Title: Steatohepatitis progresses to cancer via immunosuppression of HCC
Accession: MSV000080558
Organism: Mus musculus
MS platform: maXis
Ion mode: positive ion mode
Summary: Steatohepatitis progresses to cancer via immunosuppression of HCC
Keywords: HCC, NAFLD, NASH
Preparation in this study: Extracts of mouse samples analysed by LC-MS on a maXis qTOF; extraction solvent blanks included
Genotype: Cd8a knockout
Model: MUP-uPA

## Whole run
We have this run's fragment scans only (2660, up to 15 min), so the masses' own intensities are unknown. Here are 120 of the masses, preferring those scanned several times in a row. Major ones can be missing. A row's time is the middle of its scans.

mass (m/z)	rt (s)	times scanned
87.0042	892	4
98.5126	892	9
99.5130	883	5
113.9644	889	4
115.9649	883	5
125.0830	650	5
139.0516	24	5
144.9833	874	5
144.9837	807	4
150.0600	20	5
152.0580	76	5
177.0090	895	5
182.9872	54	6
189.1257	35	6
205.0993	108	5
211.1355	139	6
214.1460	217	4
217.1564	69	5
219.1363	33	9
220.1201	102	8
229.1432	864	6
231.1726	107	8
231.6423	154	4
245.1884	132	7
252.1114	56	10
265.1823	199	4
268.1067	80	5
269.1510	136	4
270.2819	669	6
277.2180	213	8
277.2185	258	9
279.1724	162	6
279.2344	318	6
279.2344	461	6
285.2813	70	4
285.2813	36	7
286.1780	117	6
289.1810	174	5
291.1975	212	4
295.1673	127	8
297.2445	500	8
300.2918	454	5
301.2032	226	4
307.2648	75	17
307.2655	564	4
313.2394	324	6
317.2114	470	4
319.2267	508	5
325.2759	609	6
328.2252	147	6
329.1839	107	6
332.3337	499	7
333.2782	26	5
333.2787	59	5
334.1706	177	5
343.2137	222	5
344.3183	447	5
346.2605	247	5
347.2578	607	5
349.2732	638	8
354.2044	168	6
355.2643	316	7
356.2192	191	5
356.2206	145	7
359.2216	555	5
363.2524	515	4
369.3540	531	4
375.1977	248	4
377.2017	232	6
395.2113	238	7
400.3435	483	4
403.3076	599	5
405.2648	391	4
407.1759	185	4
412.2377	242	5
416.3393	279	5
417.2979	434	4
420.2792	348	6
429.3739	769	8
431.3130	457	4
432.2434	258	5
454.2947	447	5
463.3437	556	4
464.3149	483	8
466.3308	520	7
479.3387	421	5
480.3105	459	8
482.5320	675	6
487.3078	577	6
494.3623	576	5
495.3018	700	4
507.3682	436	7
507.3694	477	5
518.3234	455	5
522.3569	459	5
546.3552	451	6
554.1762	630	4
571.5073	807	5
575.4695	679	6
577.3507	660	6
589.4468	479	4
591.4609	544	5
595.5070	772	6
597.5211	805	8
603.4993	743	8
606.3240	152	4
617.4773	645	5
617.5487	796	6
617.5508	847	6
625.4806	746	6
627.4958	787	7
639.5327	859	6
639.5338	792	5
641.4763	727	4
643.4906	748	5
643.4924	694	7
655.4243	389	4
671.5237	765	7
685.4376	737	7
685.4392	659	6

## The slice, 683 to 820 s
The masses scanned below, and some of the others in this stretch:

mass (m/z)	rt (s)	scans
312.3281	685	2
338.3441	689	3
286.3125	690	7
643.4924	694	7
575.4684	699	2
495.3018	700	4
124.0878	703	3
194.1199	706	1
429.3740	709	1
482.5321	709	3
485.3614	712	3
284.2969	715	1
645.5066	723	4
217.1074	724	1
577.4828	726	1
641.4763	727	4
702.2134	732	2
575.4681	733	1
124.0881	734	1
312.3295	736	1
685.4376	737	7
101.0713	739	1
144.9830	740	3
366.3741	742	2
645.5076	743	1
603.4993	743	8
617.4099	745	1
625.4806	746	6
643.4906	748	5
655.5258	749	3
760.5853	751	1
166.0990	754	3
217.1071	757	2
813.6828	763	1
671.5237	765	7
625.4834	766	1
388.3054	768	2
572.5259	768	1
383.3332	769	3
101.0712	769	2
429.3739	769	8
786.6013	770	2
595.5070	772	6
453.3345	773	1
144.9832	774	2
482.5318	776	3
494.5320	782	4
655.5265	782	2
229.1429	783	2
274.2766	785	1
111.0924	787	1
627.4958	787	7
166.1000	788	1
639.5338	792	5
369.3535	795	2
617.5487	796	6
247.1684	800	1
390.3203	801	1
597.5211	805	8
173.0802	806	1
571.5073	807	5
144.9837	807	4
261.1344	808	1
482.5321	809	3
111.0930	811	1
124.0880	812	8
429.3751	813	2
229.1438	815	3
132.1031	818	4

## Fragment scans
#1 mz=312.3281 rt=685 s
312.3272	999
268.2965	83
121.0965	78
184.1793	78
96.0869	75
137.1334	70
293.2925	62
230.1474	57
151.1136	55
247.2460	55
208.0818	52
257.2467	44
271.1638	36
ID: Ion formula probably C20H42NO+. A better scan would help confirm this.

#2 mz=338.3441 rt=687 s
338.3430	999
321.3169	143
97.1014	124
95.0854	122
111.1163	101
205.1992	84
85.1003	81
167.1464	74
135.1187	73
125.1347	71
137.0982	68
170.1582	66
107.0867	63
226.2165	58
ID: Ion formula probably C22H44NO+.

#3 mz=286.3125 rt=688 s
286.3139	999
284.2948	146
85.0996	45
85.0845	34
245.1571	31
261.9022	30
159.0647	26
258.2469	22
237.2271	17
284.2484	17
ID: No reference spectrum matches. Tentative formulas, best first: C18H40NO+ 0.14. By mass alone: 85.0996 C6H13+.

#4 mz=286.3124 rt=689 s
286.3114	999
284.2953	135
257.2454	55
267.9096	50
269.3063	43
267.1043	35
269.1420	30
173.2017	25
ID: The ion is C18H40NO+. A better scan would help confirm this.

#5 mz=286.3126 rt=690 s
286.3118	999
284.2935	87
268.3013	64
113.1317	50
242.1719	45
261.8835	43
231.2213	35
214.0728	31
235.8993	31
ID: Ion formula probably C18H40NO+. A better scan would help confirm this.

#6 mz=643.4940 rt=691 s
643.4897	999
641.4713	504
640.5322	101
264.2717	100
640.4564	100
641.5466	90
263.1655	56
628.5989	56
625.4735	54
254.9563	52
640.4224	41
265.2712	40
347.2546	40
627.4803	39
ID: Ion formula probably C38H68NaO6+. A better scan would help confirm this.

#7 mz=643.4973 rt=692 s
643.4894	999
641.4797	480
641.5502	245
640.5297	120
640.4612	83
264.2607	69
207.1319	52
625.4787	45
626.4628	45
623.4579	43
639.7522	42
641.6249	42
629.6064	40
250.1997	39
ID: Ion formula probably C38H68NaO6+. A better scan would help confirm this.

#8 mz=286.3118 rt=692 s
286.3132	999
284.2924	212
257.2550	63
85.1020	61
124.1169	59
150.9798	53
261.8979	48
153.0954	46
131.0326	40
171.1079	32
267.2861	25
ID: The ion is C18H40NO+. A better scan would help confirm this.

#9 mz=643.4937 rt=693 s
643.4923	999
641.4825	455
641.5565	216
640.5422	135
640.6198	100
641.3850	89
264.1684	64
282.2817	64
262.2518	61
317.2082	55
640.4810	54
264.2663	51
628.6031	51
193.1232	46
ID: Ion formula probably C38H68NaO6+. A better scan would help confirm this.

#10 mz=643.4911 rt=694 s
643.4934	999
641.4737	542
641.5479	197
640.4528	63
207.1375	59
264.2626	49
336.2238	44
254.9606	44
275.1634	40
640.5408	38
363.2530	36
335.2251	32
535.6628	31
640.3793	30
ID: Ion formula probably C38H68NaO6+. A better scan would help confirm this.

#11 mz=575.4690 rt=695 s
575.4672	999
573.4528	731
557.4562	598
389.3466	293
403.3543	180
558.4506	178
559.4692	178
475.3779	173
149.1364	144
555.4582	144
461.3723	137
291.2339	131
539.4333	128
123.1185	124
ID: Ion formula probably C36H63O5+. A better scan would help confirm this.

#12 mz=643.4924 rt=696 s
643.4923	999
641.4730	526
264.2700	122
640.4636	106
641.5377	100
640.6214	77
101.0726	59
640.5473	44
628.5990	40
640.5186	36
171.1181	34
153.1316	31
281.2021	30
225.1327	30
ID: Ion formula probably C38H68NaO6+. A better scan would help confirm this.

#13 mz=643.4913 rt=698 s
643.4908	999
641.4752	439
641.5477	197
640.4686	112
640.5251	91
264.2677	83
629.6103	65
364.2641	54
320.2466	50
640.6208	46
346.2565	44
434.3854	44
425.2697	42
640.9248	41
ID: Ion formula probably C38H68NaO6+. A better scan would help confirm this.

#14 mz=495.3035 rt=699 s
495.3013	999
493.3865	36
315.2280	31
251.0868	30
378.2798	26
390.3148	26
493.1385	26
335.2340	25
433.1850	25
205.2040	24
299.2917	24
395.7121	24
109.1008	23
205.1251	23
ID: Ion formula probably C29H45NaO3P+. This ion alone may not settle the call.

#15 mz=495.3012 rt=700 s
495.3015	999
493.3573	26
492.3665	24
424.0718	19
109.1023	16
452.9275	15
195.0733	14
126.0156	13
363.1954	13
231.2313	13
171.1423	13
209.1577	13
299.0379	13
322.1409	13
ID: The ion is C29H45NaO3P+. This ion alone may not settle the call.

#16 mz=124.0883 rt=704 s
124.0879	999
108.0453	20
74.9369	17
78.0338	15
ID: Ion formula probably C6H10N3+. A better scan would help confirm this.

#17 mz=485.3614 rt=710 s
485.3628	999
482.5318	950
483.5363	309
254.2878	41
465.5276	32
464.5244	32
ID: Ion formula probably C29H50NaO4+. This ion alone may not settle the call. Much of the strong signal is not assigned to this ion.

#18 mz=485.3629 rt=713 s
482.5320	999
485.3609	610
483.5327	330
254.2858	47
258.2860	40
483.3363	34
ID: Ion formula probably C29H50NaO4+. This ion alone may not settle the call. Much of the strong signal is not assigned to this ion.

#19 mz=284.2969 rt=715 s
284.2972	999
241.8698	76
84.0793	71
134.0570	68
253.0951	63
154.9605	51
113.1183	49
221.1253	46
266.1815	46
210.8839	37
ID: Ion formula probably C18H38NO+. A better scan would help confirm this.

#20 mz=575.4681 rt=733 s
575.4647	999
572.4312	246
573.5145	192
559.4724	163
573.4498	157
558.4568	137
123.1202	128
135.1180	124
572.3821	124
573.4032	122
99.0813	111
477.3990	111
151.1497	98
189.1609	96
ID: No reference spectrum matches. No confident formula. By mass alone: 151.1497 C11H19+, 135.1180 C10H15+.

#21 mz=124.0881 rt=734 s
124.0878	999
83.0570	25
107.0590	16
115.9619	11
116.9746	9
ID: The ion is C6H10N3+. A better scan would help confirm this.

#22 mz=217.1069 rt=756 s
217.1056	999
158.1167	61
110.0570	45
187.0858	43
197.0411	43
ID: Likely inorganic or metal-containing ion. A better scan would help confirm this. Estimated probability 0.66.

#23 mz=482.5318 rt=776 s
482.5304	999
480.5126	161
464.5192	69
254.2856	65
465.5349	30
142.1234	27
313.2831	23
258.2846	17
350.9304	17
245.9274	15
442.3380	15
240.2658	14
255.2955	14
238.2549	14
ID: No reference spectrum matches. Tentative formulas, best first: C32H68NO+ 0.71. The first would be C32H67NO as [M+H]+. Under C32H68NO+: assigned product ions: 464.5192 C32H66N+, 254.2856 C17H36N+, 240.2658 C16H34N+, 238.2549 C16H32N+. Losses from the precursor: H2O to 464.5192.

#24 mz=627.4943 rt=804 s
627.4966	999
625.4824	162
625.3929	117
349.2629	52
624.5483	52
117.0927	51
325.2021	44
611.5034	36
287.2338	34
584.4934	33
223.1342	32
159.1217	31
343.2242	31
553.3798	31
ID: Ion formula probably C40H67O5+. A better scan would help confirm this.

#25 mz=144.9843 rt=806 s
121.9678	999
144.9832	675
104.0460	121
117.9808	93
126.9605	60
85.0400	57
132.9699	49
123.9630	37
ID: Ion formula probably C5H2N2NaS+. A better scan would help confirm this. Much of the strong signal is not assigned to this ion.

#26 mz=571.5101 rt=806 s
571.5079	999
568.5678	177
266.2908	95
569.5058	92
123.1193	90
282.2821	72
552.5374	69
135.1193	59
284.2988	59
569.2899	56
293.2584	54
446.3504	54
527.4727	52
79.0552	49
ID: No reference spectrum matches. No confident formula. By mass alone: 79.0552 C6H7+.

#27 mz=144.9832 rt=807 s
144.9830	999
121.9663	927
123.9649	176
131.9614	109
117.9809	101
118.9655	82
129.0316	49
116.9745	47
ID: Likely inorganic or metal-containing ion. Estimated probability 0.80.

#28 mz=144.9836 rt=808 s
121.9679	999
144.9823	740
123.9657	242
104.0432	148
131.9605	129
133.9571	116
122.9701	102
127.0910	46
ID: The ion is C5H2N2NaS+. A better scan would help confirm this. Much of the strong signal is not assigned to this ion.

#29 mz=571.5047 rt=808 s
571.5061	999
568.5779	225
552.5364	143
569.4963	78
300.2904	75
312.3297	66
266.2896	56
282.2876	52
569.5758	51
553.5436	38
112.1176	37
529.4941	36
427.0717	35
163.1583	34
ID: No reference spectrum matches. No confident formula. Losses from the precursor: C2H2O to 529.4941.

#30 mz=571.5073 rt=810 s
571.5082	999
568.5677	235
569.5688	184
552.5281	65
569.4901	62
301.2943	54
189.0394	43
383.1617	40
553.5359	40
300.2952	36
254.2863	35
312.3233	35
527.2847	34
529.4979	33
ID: Ion formula probably C33H67N2O5+. This ion alone may not settle the call.

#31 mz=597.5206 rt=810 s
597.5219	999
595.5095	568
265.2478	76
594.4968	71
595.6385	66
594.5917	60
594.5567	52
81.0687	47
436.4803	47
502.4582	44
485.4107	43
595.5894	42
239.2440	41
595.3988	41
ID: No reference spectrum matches. Tentative formulas, best first: C35H69N2O5+ 0.08.

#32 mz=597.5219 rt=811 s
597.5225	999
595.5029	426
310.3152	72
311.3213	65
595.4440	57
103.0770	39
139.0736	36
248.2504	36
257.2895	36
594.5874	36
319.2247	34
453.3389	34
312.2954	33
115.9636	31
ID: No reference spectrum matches. No confident formula. By mass alone: 103.0770 C5H11O2+.

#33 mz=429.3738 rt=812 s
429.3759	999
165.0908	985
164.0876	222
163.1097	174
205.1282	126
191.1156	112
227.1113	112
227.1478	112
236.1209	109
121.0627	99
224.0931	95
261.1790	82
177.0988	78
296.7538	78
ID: The ion is C29H49O2+.

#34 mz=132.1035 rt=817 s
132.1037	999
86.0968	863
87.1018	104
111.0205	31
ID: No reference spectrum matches. No confident formula. Losses from the precursor: CH2O2 to 86.0968. By mass alone: 86.0968 C5H12N+. Possible markers: 86.0968 (leucine or isoleucine immonium).

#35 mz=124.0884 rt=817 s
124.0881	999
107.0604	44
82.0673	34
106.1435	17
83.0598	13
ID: Ion C6H10N3+, likely [M+H]+ of C6H9N3; structure open. A better scan would help confirm this. Estimated probability 0.88.
Chance of each structure for C6H9N3 [M+H]+:
  2-amino-4,6-dimethylpyrimidine, Cc1cc(C)nc(N)n1 (0.23)
  2,5-dimethylpyrimidin-4-amine, Cc1ncc(C)c(N)n1 (0.06)
  not listed (0.71)
Annotated peaks:
  83.0598: C4H7N2+ (C2H3N lost)
  107.0604: C6H7N2+ (NH3 lost)
  124.0881: C6H10N3+ precursor

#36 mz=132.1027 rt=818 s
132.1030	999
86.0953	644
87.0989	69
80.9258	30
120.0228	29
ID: Tentatively Leucine, CC(C)CC(N)C(=O)O or a related isomer (C6H13NO2, [M+H]+). Estimated probability 0.60.
Annotated peaks:
  86.0953: C5H12N+ (CH2O2 lost)
  132.1030: C6H14NO2+ precursor

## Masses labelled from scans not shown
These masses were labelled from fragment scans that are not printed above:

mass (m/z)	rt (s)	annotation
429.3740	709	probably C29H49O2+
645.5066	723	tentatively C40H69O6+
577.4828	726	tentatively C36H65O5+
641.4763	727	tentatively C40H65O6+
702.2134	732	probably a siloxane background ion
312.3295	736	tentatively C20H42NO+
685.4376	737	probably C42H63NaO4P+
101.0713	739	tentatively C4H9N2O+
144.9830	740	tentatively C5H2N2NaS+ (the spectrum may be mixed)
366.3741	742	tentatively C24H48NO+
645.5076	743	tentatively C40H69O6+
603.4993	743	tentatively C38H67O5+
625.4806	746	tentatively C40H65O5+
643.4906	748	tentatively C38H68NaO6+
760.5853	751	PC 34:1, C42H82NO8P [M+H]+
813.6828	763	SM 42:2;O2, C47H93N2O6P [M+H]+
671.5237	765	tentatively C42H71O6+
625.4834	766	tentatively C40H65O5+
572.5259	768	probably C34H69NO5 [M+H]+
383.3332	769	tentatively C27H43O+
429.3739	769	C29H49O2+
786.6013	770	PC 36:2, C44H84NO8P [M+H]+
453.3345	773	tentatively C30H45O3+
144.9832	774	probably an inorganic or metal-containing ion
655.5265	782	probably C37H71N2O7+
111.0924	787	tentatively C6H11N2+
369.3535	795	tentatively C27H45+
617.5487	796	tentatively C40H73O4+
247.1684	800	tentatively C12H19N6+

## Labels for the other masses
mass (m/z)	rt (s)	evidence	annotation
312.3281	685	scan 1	tentatively C20H42NO+
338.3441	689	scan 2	tentatively C22H44NO+
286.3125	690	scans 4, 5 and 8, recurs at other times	probably C18H40NO+ (perhaps background, or a peak's tail)
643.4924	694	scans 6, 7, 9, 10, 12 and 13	tentatively C38H68NaO6+
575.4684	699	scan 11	tentatively C36H63O5+
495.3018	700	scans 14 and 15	tentatively C29H45NaO3P+
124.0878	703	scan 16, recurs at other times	tentatively C6H10N3+ (perhaps background, or a peak's tail)
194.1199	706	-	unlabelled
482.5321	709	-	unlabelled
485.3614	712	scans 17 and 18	tentatively C29H50NaO4+ (the spectrum may be mixed)
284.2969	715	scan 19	tentatively C18H38NO+
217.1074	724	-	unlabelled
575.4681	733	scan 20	unlabelled
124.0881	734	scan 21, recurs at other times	probably C6H10N3+ (perhaps background, or a peak's tail)
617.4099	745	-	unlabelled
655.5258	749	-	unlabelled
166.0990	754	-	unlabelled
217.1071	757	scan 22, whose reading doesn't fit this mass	unlabelled
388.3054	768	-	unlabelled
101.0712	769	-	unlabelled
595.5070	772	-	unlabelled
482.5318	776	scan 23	unlabelled
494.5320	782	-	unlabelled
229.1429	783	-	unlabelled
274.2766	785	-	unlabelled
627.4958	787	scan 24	tentatively C40H67O5+
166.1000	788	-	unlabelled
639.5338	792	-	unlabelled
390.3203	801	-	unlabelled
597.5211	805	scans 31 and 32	unlabelled
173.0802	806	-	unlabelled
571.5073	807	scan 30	tentatively C33H67N2O5+
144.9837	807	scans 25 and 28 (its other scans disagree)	tentatively C5H2N2NaS+ (the spectrum may be mixed)
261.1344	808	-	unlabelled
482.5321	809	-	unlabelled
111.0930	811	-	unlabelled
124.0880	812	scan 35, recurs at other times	probably C6H9N3 [M+H]+ (perhaps background, or a peak's tail)
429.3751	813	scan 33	probably C29H49O2+
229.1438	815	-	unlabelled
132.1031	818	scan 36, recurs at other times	tentatively Leucine or an isomer, C6H13NO2 [M+H]+ (perhaps background, or a peak's tail)